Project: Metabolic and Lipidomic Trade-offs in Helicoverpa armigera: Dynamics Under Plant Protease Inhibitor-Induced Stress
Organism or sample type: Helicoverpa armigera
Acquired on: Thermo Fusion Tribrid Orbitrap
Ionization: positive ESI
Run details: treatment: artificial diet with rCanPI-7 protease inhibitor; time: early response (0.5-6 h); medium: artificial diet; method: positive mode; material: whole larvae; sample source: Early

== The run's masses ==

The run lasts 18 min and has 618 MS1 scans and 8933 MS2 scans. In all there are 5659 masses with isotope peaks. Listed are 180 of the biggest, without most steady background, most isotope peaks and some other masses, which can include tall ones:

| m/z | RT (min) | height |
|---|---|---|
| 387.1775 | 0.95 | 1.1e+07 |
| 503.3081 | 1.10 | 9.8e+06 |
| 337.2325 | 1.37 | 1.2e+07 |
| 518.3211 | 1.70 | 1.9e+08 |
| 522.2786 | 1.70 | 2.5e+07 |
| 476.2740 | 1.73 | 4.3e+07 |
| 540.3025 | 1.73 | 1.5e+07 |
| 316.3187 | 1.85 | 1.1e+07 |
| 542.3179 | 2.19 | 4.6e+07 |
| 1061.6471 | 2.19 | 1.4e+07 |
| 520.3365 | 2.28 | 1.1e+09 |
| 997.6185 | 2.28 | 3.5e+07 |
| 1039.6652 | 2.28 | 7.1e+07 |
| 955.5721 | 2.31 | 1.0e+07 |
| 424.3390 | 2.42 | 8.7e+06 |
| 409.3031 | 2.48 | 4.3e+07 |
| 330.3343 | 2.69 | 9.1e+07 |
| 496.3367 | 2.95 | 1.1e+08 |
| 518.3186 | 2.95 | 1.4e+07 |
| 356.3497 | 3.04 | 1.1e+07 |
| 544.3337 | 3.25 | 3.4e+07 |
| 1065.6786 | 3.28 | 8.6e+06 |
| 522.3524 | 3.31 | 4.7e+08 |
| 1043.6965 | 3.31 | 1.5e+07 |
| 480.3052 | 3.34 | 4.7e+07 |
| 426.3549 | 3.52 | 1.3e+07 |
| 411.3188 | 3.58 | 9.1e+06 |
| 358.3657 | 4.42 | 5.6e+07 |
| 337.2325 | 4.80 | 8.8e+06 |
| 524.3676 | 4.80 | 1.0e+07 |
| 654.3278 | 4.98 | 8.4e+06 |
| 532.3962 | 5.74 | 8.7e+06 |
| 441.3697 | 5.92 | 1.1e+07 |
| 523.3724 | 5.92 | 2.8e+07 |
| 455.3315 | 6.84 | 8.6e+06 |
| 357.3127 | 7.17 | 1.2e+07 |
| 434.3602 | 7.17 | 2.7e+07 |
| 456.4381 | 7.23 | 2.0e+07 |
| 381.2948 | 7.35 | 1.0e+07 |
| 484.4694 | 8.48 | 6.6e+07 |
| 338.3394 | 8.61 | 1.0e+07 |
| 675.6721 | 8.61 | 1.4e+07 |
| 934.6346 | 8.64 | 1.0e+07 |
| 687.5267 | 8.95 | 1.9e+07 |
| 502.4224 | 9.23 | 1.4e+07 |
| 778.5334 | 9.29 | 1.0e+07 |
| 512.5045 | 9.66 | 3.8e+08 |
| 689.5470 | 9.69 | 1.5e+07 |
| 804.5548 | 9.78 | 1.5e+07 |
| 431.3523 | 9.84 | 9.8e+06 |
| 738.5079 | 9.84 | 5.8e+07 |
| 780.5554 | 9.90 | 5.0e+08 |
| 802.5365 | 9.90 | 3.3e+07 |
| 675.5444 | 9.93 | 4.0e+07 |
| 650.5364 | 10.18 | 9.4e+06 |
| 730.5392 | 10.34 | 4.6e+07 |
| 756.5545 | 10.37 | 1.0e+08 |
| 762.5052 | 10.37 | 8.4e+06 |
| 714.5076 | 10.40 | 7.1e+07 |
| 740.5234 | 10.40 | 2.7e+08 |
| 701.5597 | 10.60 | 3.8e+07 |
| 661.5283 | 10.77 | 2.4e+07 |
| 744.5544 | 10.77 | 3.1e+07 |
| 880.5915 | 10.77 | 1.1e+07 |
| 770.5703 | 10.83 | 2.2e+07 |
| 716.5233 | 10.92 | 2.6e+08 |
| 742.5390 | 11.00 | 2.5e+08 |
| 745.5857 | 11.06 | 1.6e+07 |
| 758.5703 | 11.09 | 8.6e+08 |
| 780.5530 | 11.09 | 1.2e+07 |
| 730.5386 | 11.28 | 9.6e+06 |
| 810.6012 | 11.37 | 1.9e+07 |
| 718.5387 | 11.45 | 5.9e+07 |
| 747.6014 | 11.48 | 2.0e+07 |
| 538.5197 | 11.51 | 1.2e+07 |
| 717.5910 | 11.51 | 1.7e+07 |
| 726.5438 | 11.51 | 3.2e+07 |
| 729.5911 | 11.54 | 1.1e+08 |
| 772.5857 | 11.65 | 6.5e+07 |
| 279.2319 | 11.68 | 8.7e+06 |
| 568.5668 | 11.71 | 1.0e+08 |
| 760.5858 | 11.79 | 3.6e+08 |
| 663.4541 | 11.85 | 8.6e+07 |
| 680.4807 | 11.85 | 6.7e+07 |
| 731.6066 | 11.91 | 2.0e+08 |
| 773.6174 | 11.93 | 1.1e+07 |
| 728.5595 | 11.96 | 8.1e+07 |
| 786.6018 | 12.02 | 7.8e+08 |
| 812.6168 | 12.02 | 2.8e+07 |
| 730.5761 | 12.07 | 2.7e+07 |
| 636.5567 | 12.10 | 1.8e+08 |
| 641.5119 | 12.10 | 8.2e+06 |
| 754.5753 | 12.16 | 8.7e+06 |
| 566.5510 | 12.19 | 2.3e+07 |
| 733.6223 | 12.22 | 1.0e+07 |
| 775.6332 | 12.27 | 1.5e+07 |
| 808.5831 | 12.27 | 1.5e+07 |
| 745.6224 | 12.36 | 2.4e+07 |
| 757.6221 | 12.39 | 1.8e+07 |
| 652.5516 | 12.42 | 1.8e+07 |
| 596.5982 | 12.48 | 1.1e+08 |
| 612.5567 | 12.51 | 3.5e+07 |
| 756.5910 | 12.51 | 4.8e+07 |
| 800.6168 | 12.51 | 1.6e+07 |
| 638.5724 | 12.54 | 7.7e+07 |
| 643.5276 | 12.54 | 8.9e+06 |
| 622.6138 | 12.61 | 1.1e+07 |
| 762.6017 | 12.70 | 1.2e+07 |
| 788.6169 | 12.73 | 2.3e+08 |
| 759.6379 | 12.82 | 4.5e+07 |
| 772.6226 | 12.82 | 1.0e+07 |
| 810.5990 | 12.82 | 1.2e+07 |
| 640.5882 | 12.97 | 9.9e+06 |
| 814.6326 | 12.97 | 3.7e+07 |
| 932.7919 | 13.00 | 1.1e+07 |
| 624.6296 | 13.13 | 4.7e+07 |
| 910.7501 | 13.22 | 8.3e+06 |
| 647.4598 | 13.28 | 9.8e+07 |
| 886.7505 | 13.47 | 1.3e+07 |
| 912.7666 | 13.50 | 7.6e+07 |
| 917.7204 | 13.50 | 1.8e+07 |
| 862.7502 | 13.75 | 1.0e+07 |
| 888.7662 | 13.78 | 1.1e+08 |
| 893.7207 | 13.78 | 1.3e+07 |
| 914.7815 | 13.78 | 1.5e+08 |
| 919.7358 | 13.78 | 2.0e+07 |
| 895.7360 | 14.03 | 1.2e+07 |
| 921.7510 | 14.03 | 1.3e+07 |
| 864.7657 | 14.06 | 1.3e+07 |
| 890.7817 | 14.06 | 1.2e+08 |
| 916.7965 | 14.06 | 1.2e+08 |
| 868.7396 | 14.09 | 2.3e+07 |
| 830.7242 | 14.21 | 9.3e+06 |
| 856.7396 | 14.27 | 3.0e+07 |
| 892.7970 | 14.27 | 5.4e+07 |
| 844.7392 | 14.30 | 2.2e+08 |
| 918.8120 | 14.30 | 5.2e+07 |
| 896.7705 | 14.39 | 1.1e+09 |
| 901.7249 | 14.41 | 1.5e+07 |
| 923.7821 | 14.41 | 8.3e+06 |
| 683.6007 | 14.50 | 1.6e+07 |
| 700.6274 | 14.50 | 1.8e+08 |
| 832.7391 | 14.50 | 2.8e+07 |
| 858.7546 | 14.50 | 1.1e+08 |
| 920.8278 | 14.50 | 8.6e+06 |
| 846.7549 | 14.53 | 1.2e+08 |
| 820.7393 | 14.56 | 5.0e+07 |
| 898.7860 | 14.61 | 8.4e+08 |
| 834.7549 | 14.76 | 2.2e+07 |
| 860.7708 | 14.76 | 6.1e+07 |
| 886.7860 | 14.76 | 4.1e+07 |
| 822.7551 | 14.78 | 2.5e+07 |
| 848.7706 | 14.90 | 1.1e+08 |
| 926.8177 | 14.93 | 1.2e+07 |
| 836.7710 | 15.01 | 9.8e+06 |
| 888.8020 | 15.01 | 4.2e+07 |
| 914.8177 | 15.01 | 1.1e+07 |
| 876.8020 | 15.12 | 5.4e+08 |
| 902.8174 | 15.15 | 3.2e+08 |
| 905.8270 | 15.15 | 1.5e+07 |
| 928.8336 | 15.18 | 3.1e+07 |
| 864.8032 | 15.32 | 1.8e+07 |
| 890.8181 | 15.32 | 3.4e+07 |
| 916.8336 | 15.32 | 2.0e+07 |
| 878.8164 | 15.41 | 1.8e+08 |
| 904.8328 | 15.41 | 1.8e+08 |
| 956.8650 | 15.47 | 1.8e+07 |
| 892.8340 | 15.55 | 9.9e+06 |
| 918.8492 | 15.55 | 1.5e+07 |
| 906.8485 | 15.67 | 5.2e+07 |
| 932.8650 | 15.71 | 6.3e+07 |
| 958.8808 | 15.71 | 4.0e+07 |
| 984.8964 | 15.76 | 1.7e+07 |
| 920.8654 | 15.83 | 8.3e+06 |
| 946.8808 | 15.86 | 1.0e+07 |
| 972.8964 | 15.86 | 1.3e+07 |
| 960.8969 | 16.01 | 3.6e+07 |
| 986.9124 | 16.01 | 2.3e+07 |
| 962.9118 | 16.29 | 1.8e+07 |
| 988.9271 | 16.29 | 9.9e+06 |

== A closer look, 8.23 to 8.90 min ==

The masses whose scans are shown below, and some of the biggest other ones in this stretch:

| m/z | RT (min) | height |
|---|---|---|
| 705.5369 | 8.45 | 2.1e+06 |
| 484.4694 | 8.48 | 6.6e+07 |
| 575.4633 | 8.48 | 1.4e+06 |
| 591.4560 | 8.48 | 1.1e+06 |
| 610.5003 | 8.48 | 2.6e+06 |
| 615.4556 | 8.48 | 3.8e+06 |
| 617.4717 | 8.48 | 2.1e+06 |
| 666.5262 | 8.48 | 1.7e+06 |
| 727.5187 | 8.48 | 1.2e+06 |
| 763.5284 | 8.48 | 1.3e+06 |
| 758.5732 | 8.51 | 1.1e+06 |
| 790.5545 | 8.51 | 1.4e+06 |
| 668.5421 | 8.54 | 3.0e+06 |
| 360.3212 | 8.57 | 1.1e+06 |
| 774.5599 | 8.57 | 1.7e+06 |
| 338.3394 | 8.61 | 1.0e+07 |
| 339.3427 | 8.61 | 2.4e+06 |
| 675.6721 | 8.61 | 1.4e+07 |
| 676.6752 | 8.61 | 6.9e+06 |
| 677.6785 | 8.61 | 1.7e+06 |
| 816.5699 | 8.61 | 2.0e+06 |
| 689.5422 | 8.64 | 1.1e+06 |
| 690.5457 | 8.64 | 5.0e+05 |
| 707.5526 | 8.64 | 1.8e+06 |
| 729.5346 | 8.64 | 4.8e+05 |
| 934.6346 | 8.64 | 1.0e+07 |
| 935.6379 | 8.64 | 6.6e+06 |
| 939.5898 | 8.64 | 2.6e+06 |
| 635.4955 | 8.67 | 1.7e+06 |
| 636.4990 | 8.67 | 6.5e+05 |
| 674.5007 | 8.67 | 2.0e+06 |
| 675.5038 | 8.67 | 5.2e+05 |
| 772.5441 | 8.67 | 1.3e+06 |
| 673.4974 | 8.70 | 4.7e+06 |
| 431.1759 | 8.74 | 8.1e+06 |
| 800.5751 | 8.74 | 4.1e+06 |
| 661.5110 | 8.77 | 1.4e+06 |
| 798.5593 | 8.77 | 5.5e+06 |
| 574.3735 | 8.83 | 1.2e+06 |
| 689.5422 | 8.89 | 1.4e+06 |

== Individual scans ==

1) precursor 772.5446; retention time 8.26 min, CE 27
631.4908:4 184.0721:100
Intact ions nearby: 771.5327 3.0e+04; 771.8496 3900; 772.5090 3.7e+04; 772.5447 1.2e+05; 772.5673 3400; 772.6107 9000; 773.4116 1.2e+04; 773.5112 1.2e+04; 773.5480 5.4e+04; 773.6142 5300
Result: Probably PC 34:3;O, C42H78NO9P, as [M+H]+. (p = 0.82).
Peak formulas, by exact mass: 184.0721 = C5H15NO4P+

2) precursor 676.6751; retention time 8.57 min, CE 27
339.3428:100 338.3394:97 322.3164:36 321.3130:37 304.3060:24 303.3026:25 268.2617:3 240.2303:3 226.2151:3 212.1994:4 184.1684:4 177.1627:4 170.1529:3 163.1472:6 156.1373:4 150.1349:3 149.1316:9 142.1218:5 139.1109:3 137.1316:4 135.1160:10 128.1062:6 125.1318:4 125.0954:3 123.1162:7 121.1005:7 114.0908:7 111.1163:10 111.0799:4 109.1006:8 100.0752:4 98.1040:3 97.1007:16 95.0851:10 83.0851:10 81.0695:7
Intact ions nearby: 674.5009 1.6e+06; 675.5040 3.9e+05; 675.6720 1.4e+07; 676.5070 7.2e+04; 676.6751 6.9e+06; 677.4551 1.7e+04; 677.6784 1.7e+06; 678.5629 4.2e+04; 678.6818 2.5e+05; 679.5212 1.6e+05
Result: Ion formula C44H87N2O2+; adduct and structure open. What was isolated is the M+1 isotope of that ion. (p = 0.92)

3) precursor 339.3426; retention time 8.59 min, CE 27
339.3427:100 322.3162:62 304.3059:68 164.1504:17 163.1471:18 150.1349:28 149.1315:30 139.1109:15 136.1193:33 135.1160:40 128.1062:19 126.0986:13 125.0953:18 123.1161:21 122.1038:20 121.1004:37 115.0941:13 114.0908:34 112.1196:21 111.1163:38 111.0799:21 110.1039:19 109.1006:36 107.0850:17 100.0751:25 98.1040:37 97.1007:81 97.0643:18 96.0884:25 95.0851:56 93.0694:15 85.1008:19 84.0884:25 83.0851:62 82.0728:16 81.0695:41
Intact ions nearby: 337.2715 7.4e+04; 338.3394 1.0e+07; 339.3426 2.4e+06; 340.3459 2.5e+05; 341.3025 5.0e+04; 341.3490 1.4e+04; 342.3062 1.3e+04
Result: A weak lead: FA 22:1 amide, C22H43NO, [M+H]+. What was isolated is the M+1 isotope of that ion. (p = 0.89)

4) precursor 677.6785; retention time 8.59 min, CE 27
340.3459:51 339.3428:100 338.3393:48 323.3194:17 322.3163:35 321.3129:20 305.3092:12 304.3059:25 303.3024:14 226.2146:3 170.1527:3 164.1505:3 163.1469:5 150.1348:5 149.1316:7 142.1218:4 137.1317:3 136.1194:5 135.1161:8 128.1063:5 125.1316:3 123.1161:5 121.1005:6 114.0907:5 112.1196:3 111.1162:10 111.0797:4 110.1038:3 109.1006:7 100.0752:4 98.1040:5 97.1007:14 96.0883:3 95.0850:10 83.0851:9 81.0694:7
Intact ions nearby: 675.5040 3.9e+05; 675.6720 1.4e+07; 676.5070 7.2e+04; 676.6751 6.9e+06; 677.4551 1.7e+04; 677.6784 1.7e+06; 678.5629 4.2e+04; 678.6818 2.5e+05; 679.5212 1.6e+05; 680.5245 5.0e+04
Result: Possibly a dimer of the ion at 339.3428. Small ions: 149.1316 C11H17+, 135.1161 C10H15+, 123.1161 C9H15+, 121.1005 C9H13+, 111.1162 C8H15+, 109.1006 C8H13+, 97.1007 C7H13+, 95.0850 C7H11+, 83.0851 C6H11+, 81.0694 C6H9+.

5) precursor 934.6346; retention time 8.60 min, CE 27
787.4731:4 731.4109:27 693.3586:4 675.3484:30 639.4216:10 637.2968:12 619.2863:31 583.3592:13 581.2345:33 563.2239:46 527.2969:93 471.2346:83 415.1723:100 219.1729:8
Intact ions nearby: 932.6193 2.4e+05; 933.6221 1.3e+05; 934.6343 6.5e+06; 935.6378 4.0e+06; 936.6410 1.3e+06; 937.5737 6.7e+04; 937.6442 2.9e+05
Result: Tentatively CC(C)(C)c1cc(CCC(=O)OCC(CO)(COC(=O)CCc2cc(C(C)(C)C)c(O)c(C(C)(C)C)c2)COC(=O)CCc2cc(C(C)(C)C)c(O)c(C(C)(C)C)c2)cc(C(C)(C)C)c1O (C56H84O10, [M+NH4]+). (p = 0.70).
Peak formulas, by exact mass: 639.4216 = C39H59O7+ | 637.2968 = C36H45O10+ | 583.3592 = C35H51O7+ | 581.2345 = C32H37O10+ | 527.2969 = C31H43O7+ | 471.2346 = C27H35O7+ | 415.1723 = C23H27O7+ | 219.1729 = C15H23O+
Structure candidates for C56H84O10 [M+NH4]+, most likely first: CC(C)(C)c1cc(CCC(=O)OCC(CO)(COC(=O)CCc2cc(C(C)(C)C)c(O)c(C(C)(C)C)c2)COC(=O)CCc2cc(C(C)(C)C)c(O)c(C(C)(C)C)c2)cc(C(C)(C)C)c1O (0.70) | not listed (0.30)

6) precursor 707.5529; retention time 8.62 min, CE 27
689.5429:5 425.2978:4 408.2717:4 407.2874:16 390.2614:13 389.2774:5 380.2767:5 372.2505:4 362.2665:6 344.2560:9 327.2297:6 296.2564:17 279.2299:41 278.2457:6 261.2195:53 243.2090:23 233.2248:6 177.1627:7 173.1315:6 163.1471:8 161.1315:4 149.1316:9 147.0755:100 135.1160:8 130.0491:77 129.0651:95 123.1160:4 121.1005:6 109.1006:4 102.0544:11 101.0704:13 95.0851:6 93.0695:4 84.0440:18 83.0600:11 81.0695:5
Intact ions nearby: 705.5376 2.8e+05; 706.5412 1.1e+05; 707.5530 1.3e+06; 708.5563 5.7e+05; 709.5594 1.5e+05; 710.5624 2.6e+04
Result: Ion formula probably C41H75N2O7+. (p = 0.59).
Peak formulas, by exact mass: 689.5429 = C41H73N2O6+ (H2O lost) | 425.2978 = C23H41N2O5+ | 408.2717 = C23H38NO5+ | 407.2874 = C23H39N2O4+ | 390.2614 = C23H36NO4+ | 389.2774 = C23H37N2O3+ | 380.2767 = C22H38NO4+ | 372.2505 = C23H34NO3+ | 362.2665 = C22H36NO3+ | 344.2560 = C22H34NO2+ | 327.2297 = C22H31O2+ | 296.2564 = C18H34NO2+ | 279.2299 = C18H31O2+ | 278.2457 = C18H32NO+ | 261.2195 = C18H29O+ | 243.2090 = C18H27+ | 233.2248 = C17H29+ | 177.1627 = C13H21+ | 173.1315 = C13H17+ | 163.1471 = C12H19+ | 149.1316 = C11H17+ | 147.0755 = C5H11N2O3+ | 135.1160 = C10H15+ | 130.0491 = C5H8NO3+ | 129.0651 = C5H9N2O2+ | 121.1005 = C9H13+ | 109.1006 = C8H13+ | 102.0544 = C4H8NO2+ | 101.0704 = C4H9N2O+ | 95.0851 = C7H11+ | 93.0695 = C7H9+ | 84.0440 = C4H6NO+ | 83.0600 = C4H7N2+ | 81.0695 = C6H9+

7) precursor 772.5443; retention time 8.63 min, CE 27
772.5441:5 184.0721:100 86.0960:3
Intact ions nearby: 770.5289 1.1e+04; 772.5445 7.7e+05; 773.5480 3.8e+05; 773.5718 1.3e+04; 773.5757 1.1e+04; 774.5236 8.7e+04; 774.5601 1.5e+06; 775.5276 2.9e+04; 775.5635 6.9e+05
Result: Probably PC 34:3;O, C42H78NO9P, as [M+H]+. (p = 0.82).
Peak formulas, by exact mass: 772.5441 = precursor | 184.0721 = C5H15NO4P+

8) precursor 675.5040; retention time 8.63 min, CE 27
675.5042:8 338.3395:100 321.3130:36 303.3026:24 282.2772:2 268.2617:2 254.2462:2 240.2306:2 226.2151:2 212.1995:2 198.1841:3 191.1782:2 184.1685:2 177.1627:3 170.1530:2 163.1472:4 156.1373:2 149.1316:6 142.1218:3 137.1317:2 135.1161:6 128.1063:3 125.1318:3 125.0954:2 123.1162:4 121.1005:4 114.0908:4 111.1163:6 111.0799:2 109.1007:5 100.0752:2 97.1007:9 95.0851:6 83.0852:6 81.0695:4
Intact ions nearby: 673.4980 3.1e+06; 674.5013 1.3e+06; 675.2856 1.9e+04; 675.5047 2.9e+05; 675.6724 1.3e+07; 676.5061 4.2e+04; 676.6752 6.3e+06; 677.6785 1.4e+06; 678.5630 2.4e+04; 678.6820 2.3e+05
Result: Small ions: 149.1316 C11H17+, 135.1161 C10H15+, 111.1163 C8H15+, 109.1007 C8H13+, 97.1007 C7H13+, 95.0851 C7H11+, 83.0852 C6H11+. The spectrum may be mixed.

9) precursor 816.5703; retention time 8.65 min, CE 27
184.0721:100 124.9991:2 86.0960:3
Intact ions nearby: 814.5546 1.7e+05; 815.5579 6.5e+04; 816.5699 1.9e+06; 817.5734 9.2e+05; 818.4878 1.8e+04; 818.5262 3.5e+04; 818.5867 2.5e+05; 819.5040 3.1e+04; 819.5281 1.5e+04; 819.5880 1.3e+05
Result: Probably PC 36:3;O2, C44H82NO10P, as [M+H]+. (p = 0.88).
Peak formulas, by exact mass: 184.0721 = C5H15NO4P+

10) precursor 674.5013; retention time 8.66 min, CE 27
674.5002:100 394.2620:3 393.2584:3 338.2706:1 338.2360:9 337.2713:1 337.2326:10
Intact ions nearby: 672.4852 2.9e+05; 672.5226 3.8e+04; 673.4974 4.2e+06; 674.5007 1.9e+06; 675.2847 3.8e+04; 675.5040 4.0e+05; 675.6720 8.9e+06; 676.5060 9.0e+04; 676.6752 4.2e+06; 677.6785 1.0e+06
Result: Ion formula probably C39H70NaO7+.

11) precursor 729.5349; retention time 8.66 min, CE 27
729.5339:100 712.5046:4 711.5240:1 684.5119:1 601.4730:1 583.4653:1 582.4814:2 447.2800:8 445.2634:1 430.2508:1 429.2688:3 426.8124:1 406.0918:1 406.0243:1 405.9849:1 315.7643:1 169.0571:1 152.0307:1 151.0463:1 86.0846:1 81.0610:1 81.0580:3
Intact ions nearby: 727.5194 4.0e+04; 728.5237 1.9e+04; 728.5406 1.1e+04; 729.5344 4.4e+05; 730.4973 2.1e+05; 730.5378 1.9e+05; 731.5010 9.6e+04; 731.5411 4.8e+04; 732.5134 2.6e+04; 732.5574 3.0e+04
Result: Comes out with scan 6, and together they fit one molecule, C41H74N2O7, as [M+H]+ there and [M+Na]+ here. The ion is then C41H74N2NaO7+.
Peak formulas, by exact mass: 729.5339 = precursor | 712.5046 = C41H71NNaO7+ (NH3 lost) | 711.5240 = C41H72N2NaO6+ (H2O lost) | 684.5119 = C40H71NNaO6+ (CH3NO lost) | 445.2634 = C23H38N2NaO5+ | 430.2508 = C23H37NNaO5+ | 429.2688 = C23H38N2NaO4+ | 169.0571 = C5H10N2NaO3+ | 152.0307 = C5H7NNaO3+ | 151.0463 = C5H8N2NaO2+

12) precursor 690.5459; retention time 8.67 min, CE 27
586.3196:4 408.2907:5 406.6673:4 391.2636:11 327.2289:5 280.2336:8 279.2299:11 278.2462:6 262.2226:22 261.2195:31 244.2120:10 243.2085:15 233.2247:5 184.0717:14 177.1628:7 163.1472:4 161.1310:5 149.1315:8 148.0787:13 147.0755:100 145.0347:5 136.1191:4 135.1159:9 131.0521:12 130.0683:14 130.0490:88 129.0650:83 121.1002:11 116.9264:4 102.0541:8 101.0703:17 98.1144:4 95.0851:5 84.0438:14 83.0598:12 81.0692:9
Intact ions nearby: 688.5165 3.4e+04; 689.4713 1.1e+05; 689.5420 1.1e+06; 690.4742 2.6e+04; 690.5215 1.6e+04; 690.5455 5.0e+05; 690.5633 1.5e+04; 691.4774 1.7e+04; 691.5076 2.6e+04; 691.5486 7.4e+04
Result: C41H73N2O6+; most likely C41H72N2O6 as [M+H]+. No structure assigned. What was isolated is the M+1 isotope of that ion. (p = 0.78)

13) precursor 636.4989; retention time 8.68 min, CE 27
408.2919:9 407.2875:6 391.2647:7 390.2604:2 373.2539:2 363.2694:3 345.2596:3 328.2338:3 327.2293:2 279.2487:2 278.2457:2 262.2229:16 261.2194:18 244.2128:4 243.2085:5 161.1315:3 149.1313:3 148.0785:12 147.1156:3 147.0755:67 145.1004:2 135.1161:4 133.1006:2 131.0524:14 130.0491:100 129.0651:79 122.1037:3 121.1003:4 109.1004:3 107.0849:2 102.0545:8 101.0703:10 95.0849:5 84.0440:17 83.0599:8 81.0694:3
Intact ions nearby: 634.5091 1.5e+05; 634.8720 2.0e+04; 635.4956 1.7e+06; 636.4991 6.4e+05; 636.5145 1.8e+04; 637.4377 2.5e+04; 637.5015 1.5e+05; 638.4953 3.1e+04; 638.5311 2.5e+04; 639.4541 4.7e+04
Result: C37H67N2O6+; most likely C37H66N2O6 as [M+H]+. No structure assigned. What was isolated is the M+1 isotope of that ion. (p = 0.82)

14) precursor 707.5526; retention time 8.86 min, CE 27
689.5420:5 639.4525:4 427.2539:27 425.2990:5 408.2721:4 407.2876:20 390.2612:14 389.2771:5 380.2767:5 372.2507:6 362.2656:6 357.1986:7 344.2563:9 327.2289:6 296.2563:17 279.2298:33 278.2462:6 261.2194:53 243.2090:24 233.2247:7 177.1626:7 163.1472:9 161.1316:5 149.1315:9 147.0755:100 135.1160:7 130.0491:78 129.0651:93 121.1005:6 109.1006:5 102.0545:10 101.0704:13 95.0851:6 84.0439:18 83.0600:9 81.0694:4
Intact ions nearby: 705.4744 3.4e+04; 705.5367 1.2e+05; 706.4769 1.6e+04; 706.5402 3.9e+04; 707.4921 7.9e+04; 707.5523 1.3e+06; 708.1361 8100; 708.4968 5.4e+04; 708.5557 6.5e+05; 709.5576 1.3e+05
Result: Elutes with scan 11, and together they fit one molecule, C41H74N2O7, as [M+Na]+ there and [M+H]+ here. The ion is then C41H75N2O7+.
Peak formulas, by exact mass: 689.5420 = C41H73N2O6+ (H2O lost) | 425.2990 = C23H41N2O5+ | 408.2721 = C23H38NO5+ | 407.2876 = C23H39N2O4+ | 390.2612 = C23H36NO4+ | 389.2771 = C23H37N2O3+ | 380.2767 = C22H38NO4+ | 372.2507 = C23H34NO3+ | 362.2656 = C22H36NO3+ | 357.1986 = C17H29N2O6+ | 344.2563 = C22H34NO2+ | 327.2289 = C22H31O2+ | 296.2563 = C18H34NO2+ | 279.2298 = C18H31O2+ | 278.2462 = C18H32NO+ | 261.2194 = C18H29O+ | 243.2090 = C18H27+ | 233.2247 = C17H29+ | 177.1626 = C13H21+ | 163.1472 = C12H19+ | 161.1316 = C12H17+ | 149.1315 = C11H17+ | 147.0755 = C5H11N2O3+ | 135.1160 = C10H15+ | 130.0491 = C5H8NO3+ | 129.0651 = C5H9N2O2+ | 121.1005 = C9H13+ | 109.1006 = C8H13+ | 102.0545 = C4H8NO2+ | 101.0704 = C4H9N2O+ | 95.0851 = C7H11+ | 84.0439 = C4H6NO+ | 83.0600 = C4H7N2+ | 81.0694 = C6H9+

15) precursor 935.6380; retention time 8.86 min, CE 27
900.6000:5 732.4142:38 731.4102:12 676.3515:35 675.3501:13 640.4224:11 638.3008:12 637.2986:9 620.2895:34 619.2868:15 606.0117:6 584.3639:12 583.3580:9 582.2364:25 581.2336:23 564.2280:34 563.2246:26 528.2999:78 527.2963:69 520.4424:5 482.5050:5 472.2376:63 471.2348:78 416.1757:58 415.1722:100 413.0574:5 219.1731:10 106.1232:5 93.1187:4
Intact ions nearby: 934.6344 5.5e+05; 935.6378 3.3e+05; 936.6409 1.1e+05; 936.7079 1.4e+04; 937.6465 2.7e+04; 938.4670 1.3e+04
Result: Tentatively CC(C)(C)c1cc(CCC(=O)OCC(CO)(COC(=O)CCc2cc(C(C)(C)C)c(O)c(C(C)(C)C)c2)COC(=O)CCc2cc(C(C)(C)C)c(O)c(C(C)(C)C)c2)cc(C(C)(C)C)c1O (C56H84O10, [M+NH4]+). What was isolated is the M+1 isotope of that ion. (p = 0.61)

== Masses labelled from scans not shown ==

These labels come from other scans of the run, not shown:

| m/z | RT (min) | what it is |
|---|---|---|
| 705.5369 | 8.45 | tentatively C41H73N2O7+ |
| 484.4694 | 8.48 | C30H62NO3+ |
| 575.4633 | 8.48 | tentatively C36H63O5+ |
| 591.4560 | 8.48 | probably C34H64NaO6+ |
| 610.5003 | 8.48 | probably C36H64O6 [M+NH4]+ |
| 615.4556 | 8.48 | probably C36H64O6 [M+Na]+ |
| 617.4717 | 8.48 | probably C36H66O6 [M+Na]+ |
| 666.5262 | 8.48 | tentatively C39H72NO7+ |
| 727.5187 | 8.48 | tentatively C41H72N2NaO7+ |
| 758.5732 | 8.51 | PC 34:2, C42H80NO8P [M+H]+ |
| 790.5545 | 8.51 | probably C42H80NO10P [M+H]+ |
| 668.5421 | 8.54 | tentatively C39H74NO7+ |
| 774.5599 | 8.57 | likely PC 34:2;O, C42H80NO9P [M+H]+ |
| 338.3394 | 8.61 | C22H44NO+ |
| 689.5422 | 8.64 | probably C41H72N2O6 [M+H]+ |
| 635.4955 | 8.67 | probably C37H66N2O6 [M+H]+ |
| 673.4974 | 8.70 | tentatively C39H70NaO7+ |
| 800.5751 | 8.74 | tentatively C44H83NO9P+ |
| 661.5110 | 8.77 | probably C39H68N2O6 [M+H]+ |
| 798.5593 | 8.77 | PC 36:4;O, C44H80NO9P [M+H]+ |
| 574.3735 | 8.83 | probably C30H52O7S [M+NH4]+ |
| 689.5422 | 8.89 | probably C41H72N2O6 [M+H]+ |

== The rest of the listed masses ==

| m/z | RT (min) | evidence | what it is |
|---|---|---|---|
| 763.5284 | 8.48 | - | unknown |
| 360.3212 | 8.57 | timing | probably [M+Na]+ of the molecule that gives 338.3394 (C22H43NO) |
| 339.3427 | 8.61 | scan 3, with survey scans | probably an isotope peak of 338.3394 |
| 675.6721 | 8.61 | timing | probably [2M+H]+ of the molecule that gives 338.3394 (C22H43NO) |
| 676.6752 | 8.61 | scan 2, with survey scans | probably an isotope peak of 675.6721 |
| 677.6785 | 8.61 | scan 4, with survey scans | probably an isotope peak of 675.6721 |
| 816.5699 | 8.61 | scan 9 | likely PC 36:3;O2, C44H82NO10P [M+H]+ |
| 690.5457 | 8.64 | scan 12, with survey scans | probably an isotope peak of 689.5422 |
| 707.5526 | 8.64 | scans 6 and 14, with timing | probably [M+H]+ of the molecule that gives 729.5346 (C41H74N2O7) |
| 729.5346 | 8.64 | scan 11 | probably C41H74N2O7 [M+Na]+ |
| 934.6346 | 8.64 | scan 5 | tentatively CC(C)(C)c1cc(CCC(=O)OCC(CO)(COC(=O)CCc2cc(C(C)(C)C)c(O)c(C(C)(C)C)c2)COC(=O)CCc2cc(C(C)(C)C)c(O)c(C(C)(C)C)c2)cc(C(C)(C)C)c1O, C56H84O10 [M+NH4]+, usually a lab contaminant |
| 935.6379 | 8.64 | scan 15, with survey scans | probably an isotope peak of 934.6346 |
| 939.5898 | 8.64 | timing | probably [M+Na]+ of the molecule that gives 934.6346 (C56H84O10), usually a lab contaminant |
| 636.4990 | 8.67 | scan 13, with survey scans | probably an isotope peak of 635.4955 |
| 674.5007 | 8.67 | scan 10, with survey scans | probably an isotope peak of 673.4974 |
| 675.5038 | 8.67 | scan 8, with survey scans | probably an isotope peak of 673.4974 |
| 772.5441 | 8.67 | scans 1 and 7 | likely PC 34:3;O, C42H78NO9P [M+H]+ |
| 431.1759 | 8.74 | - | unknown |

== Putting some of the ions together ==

- At 8.61 min, 3 masses probably come from one molecule, C22H43NO: 338.3394 [M+H]+, 360.3212 [M+Na]+ and 675.6721 [2M+H]+.
- At 8.64 min, 2 masses probably come from one molecule, tentatively CC(C)(C)c1cc(CCC(=O)OCC(CO)(COC(=O)CCc2cc(C(C)(C)C)c(O)c(C(C)(C)C)c2)COC(=O)CCc2cc(C(C)(C)C)c(O)c(C(C)(C)C)c2)cc(C(C)(C)C)c1O (C56H84O10), usually a lab contaminant: 934.6346 [M+NH4]+ and 939.5898 [M+Na]+.
- At 8.64 min, 2 masses probably come from one molecule, C41H74N2O7: 729.5346 [M+Na]+ and 707.5526 [M+H]+.